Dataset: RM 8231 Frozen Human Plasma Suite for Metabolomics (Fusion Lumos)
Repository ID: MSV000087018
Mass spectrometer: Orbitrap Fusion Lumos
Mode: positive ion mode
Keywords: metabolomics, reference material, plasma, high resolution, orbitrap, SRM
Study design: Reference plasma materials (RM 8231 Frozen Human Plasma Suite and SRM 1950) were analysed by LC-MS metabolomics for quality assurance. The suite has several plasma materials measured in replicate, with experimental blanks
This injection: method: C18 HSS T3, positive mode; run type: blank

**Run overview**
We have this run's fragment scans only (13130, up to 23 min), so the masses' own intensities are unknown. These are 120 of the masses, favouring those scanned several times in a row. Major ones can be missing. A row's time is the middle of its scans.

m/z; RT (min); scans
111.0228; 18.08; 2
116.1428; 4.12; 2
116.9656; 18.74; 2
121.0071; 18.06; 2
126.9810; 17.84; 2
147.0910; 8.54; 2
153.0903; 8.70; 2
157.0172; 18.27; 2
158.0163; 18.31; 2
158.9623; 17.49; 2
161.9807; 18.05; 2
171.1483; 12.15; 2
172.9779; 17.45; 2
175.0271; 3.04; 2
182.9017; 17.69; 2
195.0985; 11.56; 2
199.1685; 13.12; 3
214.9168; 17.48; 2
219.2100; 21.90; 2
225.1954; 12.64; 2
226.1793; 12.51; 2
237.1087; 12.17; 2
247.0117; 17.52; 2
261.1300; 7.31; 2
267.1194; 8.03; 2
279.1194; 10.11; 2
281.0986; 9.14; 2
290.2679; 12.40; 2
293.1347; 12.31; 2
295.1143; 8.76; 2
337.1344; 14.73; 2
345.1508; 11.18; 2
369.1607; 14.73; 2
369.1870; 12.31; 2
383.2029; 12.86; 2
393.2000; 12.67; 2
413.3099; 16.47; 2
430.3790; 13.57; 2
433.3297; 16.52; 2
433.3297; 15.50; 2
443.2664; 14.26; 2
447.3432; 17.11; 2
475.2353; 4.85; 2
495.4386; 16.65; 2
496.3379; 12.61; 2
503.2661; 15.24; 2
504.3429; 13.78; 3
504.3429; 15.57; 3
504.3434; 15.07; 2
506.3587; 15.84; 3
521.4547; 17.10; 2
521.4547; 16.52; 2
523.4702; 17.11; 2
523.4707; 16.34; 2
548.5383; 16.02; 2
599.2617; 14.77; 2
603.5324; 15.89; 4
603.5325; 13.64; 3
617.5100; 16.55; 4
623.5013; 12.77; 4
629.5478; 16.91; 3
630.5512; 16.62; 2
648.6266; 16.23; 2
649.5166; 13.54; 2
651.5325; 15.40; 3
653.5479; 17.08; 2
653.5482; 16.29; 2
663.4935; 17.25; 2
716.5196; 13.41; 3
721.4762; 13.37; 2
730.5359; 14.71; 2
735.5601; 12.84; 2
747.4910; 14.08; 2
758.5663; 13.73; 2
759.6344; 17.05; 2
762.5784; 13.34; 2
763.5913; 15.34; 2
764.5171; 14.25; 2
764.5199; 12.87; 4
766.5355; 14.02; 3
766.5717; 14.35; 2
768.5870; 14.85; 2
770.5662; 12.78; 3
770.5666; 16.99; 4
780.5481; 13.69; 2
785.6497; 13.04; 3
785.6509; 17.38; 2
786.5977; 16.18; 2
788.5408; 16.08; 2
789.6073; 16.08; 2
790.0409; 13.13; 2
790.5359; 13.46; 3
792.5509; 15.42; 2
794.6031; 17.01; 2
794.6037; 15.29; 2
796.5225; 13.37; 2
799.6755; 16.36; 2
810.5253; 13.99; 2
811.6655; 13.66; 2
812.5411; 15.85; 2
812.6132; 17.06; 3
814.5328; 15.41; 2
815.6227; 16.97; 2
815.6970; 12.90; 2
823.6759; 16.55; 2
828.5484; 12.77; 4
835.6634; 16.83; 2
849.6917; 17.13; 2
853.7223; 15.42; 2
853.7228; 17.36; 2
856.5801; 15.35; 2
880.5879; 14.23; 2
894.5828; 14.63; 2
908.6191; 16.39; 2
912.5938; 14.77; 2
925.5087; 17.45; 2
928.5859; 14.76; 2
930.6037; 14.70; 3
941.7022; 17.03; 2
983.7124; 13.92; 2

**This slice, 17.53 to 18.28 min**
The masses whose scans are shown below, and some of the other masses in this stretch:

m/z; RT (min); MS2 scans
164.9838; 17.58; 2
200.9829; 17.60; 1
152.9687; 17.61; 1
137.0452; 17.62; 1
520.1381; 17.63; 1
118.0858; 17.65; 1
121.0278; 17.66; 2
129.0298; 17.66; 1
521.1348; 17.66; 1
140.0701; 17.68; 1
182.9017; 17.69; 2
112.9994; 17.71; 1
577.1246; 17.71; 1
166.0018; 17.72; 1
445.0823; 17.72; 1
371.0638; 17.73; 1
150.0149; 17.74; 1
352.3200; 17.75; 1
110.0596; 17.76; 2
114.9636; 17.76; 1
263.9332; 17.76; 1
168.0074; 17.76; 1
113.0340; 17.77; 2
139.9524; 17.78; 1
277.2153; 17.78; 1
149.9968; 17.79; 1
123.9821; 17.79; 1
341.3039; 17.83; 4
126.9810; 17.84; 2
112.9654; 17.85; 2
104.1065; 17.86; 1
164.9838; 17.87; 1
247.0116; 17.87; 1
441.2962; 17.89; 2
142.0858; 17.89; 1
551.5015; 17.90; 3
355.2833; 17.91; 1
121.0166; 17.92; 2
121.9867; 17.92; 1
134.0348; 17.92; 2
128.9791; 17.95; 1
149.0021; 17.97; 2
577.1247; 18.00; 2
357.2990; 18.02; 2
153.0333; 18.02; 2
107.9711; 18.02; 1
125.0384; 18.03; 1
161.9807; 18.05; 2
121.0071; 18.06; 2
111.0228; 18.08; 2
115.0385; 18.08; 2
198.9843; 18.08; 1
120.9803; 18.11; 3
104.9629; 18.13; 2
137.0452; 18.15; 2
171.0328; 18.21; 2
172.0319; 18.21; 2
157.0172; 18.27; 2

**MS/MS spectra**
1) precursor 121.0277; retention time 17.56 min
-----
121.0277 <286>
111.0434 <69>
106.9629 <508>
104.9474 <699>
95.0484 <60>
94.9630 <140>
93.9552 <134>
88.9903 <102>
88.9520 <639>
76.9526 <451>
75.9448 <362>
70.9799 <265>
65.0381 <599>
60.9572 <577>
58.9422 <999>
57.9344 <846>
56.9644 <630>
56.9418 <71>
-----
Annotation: Ion formula probably C7H5O2+. Some main peaks are unassigned, so the spectrum may be mixed.

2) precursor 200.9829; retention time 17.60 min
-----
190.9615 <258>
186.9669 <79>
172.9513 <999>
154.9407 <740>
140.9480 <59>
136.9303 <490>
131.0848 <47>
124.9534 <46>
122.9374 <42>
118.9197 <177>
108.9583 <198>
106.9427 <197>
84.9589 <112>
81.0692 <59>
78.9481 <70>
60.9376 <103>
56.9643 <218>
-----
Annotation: Reads as inorganic or metal-containing ion. (p = 0.80)

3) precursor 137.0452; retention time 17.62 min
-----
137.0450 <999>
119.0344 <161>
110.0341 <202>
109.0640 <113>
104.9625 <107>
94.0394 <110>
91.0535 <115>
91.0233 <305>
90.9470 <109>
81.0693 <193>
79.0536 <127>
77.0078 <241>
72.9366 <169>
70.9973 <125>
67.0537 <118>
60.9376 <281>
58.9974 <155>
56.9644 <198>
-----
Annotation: Ion formula C5H5N4O+; adduct and structure open. A better scan would help confirm this. Some main peaks are unassigned, so the spectrum may be mixed.

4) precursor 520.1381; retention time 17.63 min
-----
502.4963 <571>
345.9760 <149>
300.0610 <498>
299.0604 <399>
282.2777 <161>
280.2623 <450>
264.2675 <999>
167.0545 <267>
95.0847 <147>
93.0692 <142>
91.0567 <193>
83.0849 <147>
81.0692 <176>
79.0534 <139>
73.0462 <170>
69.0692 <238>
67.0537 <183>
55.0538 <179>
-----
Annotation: Small ions: 95.0847 C7H11+, 93.0692 C7H9+, 83.0849 C6H11+, 81.0692 C6H9+, 79.0534 C6H7+, 69.0692 C5H9+, 67.0537 C5H7+, 55.0538 C4H7+. Formula: undetermined. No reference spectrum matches.

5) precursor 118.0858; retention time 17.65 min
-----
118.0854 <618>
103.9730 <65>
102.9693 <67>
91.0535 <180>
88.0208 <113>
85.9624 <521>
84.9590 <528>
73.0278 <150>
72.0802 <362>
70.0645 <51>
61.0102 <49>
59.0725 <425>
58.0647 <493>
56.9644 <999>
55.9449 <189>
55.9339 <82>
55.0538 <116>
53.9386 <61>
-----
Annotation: Ion formula probably C5H12NO2+. Some main peaks are unassigned, so the spectrum may be mixed.

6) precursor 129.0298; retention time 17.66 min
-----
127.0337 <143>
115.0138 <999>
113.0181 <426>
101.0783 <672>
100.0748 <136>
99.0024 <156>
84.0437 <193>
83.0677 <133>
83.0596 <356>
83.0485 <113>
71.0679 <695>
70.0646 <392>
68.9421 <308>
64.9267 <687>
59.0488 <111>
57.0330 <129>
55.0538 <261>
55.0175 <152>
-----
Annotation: Likely magnesium adduct ion: MgC6H5N2+. (p = 0.91)

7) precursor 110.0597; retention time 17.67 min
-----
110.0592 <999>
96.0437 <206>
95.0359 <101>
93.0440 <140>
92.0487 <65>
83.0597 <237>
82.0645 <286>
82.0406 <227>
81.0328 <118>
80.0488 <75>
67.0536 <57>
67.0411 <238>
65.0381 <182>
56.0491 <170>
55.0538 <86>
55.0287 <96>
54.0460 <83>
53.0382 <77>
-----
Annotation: C6H8NO+; most likely C6H7NO as [M+H]+. No structure assigned. (p = 0.84).
Annotated peaks:
- 53.0382 = C4H5+ (C2H3NO lost)
- 55.0538 = C4H7+ (C2HNO lost)
- 56.0491 = C3H6N+ (C3H2O lost)
- 65.0381 = C5H5+ (CH3NO lost)
- 67.0536 = C5H7+ (HNCO lost)
- 80.0488 = C5H6N+ (CH2O lost)
- 81.0328 = C5H5O+ (CH3N lost)
- 82.0645 = C5H8N+ (CO lost)
- 92.0487 = C6H6N+ (H2O lost)
- 95.0359 = C5H5NO+•
- 96.0437 = C5H6NO+ (CH2 lost)
- 110.0592 = precursor

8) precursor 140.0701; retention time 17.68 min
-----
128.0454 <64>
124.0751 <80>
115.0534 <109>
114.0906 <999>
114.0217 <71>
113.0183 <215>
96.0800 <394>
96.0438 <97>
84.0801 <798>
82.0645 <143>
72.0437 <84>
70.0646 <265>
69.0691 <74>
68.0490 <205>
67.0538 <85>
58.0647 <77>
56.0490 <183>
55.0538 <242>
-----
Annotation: Ion formula C7H10NO2+; adduct and structure open. (p = 1.00).
Annotated peaks:
- 55.0538 = C4H7+ (C3H3NO2 lost)
- 56.0490 = C3H6N+ (C4H4O2 lost)
- 58.0647 = C3H8N+ (C4H2O2 lost)
- 67.0538 = C5H7+ (C2H3NO2 lost)
- 68.0490 = C4H6N+ (C3H4O2 lost)
- 69.0691 = C5H9+ (C2HNO2 lost)
- 70.0646 = C4H8N+ (C3H2O2 lost)
- 72.0437 = C3H6NO+ (C4H4O lost)
- 82.0645 = C5H8N+ (C2H2O2 lost)
- 84.0801 = C5H10N+ (C2O2 lost)
- 96.0438 = C5H6NO+ (C2H4O lost)
- 96.0800 = C6H10N+ (CO2 lost)

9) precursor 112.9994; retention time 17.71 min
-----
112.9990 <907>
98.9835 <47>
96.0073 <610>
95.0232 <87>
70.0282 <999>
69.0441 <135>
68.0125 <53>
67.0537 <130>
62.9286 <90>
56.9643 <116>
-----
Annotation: Formula: undetermined. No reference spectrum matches.

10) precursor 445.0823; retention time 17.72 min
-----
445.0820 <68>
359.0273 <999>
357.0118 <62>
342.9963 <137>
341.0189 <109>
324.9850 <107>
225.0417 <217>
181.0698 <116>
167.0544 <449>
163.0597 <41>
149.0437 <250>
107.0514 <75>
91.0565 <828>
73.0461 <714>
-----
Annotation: Reads as siloxane background ion. (p = 0.95)

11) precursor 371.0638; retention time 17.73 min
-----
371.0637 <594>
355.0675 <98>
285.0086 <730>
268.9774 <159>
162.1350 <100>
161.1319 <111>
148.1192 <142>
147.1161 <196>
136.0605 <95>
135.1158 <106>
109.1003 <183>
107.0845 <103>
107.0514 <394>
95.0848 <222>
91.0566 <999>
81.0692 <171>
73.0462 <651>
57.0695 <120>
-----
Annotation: Reads as siloxane background ion. (p = 0.95)

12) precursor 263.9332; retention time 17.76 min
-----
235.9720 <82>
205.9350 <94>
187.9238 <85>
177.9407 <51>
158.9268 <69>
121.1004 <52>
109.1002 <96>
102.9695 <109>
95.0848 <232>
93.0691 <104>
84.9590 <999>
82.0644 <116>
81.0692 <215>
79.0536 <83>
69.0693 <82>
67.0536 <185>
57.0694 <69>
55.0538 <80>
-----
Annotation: Small ions: 57.0694 C4H9+, 55.0538 C4H7+. Formula: undetermined. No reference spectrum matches.

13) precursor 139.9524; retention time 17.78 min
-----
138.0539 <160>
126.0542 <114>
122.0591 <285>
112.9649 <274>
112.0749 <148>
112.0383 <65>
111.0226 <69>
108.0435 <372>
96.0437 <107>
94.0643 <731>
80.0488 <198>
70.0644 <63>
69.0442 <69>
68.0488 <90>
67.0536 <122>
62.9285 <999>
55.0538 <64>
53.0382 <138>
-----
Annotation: Formula: undetermined. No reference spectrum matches.

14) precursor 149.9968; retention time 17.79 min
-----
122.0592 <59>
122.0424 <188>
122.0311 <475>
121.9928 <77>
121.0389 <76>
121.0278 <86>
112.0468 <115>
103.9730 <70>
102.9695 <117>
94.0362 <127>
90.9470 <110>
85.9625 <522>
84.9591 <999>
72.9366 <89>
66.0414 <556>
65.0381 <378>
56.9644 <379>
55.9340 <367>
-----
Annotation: Reads as inorganic or metal-containing ion. (p = 0.80)

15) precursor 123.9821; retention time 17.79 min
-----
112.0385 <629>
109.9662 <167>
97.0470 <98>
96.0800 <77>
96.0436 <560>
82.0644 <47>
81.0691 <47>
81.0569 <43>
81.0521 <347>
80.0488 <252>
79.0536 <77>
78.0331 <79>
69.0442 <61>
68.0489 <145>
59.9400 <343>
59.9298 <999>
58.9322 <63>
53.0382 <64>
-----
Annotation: Formula: undetermined. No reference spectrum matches.

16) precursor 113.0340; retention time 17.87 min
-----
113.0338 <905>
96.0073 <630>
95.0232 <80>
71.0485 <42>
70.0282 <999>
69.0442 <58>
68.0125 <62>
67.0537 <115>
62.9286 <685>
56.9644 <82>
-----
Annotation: [M+H]+ of C4H4N2O2; probably Uracil, O=c1cc[nH]c(=O)[nH]1 or a near isomer. (p = 0.80). Class: Diazines.
Possible structures for C4H4N2O2 [M+H]+ (probability):
- Uracil, O=c1cc[nH]c(=O)[nH]1 (40%)
- not listed (60%)
Annotated peaks:
- 68.0125 = C3H2NO+ (CH3NO lost)
- 69.0442 = C3H5N2+ (CO2 lost)
- 70.0282 = C3H4NO+ (HNCO lost)
- 95.0232 = C4H3N2O+ (H2O lost)
- 96.0073 = C4H2NO2+ (NH3 lost)
- 113.0338 = precursor

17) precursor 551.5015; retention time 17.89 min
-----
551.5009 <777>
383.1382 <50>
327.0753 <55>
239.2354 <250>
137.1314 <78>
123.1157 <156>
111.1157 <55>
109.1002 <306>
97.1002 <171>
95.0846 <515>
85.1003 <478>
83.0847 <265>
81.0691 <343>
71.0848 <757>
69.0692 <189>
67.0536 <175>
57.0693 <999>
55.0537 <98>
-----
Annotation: Ion formula probably C35H67O4+.
Annotated peaks:
- 55.0537 = C4H7+
- 57.0693 = C4H9+
- 67.0536 = C5H7+
- 69.0692 = C5H9+
- 71.0848 = C5H11+
- 81.0691 = C6H9+
- 83.0847 = C6H11+
- 85.1003 = C6H13+
- 95.0846 = C7H11+
- 97.1002 = C7H13+
- 109.1002 = C8H13+
- 111.1157 = C8H15+
- 123.1157 = C9H15+
- 137.1314 = C10H17+
- 239.2354 = C16H31O+
- 551.5009 = precursor

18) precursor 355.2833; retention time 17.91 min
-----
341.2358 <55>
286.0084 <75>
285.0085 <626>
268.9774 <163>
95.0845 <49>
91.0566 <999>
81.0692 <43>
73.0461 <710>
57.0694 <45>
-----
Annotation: Reads as siloxane background ion. (p = 0.95)

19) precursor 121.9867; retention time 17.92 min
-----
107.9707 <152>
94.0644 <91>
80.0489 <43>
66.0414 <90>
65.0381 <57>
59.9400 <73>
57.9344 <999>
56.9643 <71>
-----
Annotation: Formula: undetermined. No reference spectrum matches.

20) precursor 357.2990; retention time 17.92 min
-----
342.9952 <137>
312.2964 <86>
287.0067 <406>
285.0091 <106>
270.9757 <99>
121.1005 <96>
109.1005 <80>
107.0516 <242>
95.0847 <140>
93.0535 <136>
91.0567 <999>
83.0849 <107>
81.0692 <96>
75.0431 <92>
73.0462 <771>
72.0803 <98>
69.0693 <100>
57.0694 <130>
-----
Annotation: Ion formula probably C21H41O4+. Some main peaks are unassigned, so the spectrum may be mixed.

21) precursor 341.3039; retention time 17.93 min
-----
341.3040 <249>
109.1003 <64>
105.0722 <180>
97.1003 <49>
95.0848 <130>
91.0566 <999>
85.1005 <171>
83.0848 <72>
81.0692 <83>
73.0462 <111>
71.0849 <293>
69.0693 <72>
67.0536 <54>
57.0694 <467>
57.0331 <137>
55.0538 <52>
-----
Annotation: Ion formula C21H41O3+; adduct and structure open.

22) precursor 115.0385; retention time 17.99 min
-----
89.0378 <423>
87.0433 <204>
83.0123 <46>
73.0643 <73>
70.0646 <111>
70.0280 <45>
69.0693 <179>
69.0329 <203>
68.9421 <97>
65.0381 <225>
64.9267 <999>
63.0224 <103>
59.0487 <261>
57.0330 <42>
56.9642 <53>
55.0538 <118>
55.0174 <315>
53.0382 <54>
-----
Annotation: Precursor loses CO to 87.0433, CH2O2 to 69.0329, C2H4O2 to 55.0174. Small ions: 87.0433 C4H7O2+, 69.0329 C4H5O+, 65.0381 C5H5+, 63.0224 C5H3+, 59.0487 C3H7O+, 55.0538 C4H7+, 55.0174 C3H3O+, 53.0382 C4H5+. Formula: undetermined. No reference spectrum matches.

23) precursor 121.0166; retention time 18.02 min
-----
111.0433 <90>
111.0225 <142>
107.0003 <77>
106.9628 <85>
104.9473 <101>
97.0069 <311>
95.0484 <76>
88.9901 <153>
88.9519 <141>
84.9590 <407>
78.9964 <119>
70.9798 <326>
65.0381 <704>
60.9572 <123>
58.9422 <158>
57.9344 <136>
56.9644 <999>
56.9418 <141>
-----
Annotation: Likely calcium adduct ion: CaC2H9O3+. (p = 0.84)

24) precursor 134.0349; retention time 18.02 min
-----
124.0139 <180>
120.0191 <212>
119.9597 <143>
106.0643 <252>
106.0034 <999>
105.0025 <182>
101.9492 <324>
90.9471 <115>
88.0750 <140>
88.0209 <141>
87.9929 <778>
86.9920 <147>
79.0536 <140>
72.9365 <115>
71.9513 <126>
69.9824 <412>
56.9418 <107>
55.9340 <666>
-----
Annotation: Precursor loses C2H4 to 106.0034, C2H6O to 87.9929. Small ions: 79.0536 C6H7+. Formula: undetermined. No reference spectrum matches.

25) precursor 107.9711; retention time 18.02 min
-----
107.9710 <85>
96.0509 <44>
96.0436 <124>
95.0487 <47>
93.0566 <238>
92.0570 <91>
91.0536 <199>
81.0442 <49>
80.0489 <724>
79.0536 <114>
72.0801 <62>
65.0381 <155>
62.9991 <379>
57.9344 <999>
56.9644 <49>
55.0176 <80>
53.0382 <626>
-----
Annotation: Likely nickel adduct ion: NiCH6O2+. A better scan would help confirm this. (p = 0.80)

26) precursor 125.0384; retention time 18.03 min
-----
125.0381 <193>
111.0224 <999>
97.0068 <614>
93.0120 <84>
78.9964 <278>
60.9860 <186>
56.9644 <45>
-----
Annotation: Likely aluminium adduct ion: AlC2H10O4+. (p = 0.86)

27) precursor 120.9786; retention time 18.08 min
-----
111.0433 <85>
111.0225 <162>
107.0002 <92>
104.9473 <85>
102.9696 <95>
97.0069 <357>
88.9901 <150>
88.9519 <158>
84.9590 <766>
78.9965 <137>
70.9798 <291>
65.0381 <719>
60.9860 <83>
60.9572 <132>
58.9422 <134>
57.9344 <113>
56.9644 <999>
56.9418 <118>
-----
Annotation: Reads as inorganic or metal-containing ion. A better scan would help confirm this. (p = 0.78)

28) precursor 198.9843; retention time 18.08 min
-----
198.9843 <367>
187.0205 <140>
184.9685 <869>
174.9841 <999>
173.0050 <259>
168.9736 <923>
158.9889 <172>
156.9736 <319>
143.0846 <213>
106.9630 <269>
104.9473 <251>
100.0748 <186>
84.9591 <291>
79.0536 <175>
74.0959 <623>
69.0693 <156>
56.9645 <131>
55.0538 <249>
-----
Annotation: Precursor loses CH2O to 168.9736, C2H2O to 156.9736. Formula: undetermined. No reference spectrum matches.

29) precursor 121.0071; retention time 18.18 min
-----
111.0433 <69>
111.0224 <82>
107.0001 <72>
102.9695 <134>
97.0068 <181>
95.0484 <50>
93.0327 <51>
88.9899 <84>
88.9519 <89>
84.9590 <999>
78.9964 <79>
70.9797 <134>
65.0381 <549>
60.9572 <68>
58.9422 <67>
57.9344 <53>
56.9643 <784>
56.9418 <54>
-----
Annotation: Reads as inorganic or metal-containing ion. (p = 0.80)

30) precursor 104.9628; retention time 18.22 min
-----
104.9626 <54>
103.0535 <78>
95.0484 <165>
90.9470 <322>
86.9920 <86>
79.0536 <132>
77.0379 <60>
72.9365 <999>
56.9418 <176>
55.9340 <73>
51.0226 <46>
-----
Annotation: Precursor loses CH4O to 72.9365. Formula: undetermined. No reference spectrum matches.

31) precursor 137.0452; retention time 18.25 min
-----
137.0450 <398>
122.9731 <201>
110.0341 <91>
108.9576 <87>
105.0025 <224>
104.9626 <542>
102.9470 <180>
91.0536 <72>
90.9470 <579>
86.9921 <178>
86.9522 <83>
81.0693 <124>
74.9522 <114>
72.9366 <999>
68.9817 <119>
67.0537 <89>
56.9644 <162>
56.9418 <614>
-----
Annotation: Ion formula C5H5N4O+; adduct and structure open. Some main peaks are unassigned, so the spectrum may be mixed.

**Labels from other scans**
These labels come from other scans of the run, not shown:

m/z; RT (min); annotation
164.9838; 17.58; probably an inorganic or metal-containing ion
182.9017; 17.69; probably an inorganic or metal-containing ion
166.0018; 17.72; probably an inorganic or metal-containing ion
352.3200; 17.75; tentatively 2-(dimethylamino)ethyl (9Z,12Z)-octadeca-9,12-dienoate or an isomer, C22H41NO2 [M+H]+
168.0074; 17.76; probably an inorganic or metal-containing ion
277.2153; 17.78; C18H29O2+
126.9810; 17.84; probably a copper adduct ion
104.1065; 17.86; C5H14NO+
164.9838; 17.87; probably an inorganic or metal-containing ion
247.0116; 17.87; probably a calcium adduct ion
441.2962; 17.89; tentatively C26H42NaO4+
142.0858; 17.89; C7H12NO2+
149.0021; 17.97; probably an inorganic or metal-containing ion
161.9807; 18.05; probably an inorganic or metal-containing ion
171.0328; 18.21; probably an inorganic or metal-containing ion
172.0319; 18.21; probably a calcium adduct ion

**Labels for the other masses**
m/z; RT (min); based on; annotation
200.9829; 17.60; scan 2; probably an inorganic or metal-containing ion
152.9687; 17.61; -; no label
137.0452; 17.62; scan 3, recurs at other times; probably C5H5N4O+ (the spectrum may be mixed) (perhaps background, or a peak's tail)
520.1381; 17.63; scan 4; no label
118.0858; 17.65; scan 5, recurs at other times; tentatively C5H12NO2+ (the spectrum may be mixed) (perhaps background, or a peak's tail)
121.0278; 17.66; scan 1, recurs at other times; tentatively C7H5O2+ (the spectrum may be mixed) (perhaps background, or a peak's tail)
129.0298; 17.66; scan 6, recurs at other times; probably a magnesium adduct ion (perhaps background, or a peak's tail)
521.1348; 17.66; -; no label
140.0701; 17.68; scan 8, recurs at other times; C7H10NO2+ (perhaps background, or a peak's tail)
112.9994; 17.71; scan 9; no label
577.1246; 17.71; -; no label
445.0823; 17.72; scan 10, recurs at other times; probably a siloxane background ion (perhaps background, or a peak's tail)
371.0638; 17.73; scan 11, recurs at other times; probably a siloxane background ion (perhaps background, or a peak's tail)
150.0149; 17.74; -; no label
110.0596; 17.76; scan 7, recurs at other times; probably C6H7NO [M+H]+ (perhaps background, or a peak's tail)
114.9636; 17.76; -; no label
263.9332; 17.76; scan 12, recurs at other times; no label (perhaps background, or a peak's tail)
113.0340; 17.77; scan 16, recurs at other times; likely Uracil or an isomer, C4H4N2O2 [M+H]+ (perhaps background, or a peak's tail)
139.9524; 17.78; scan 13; no label
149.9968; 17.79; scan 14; probably an inorganic or metal-containing ion
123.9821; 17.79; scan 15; no label
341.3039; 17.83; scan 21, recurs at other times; probably C21H41O3+ (perhaps background, or a peak's tail)
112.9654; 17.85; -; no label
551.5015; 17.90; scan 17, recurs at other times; tentatively C35H67O4+ (perhaps background, or a peak's tail)
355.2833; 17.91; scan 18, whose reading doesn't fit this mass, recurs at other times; no label (perhaps background, or a peak's tail)
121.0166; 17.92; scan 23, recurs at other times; probably a calcium adduct ion (perhaps background, or a peak's tail)
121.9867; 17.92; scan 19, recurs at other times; no label (perhaps background, or a peak's tail)
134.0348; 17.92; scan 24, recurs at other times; no label (perhaps background, or a peak's tail)
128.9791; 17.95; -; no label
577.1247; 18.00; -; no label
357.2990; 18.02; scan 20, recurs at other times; tentatively C21H41O4+ (the spectrum may be mixed) (perhaps background, or a peak's tail)
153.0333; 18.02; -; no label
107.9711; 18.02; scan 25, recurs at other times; probably a nickel adduct ion (perhaps background, or a peak's tail)
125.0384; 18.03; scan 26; probably an aluminium adduct ion
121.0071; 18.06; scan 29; probably an inorganic or metal-containing ion
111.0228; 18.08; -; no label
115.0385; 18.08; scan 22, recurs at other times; no label (perhaps background, or a peak's tail)
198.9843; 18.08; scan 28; no label
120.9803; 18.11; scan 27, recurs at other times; probably an inorganic or metal-containing ion (perhaps background, or a peak's tail)
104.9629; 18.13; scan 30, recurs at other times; no label (perhaps background, or a peak's tail)
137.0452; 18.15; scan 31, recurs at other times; probably C5H5N4O+ (the spectrum may be mixed) (perhaps background, or a peak's tail)
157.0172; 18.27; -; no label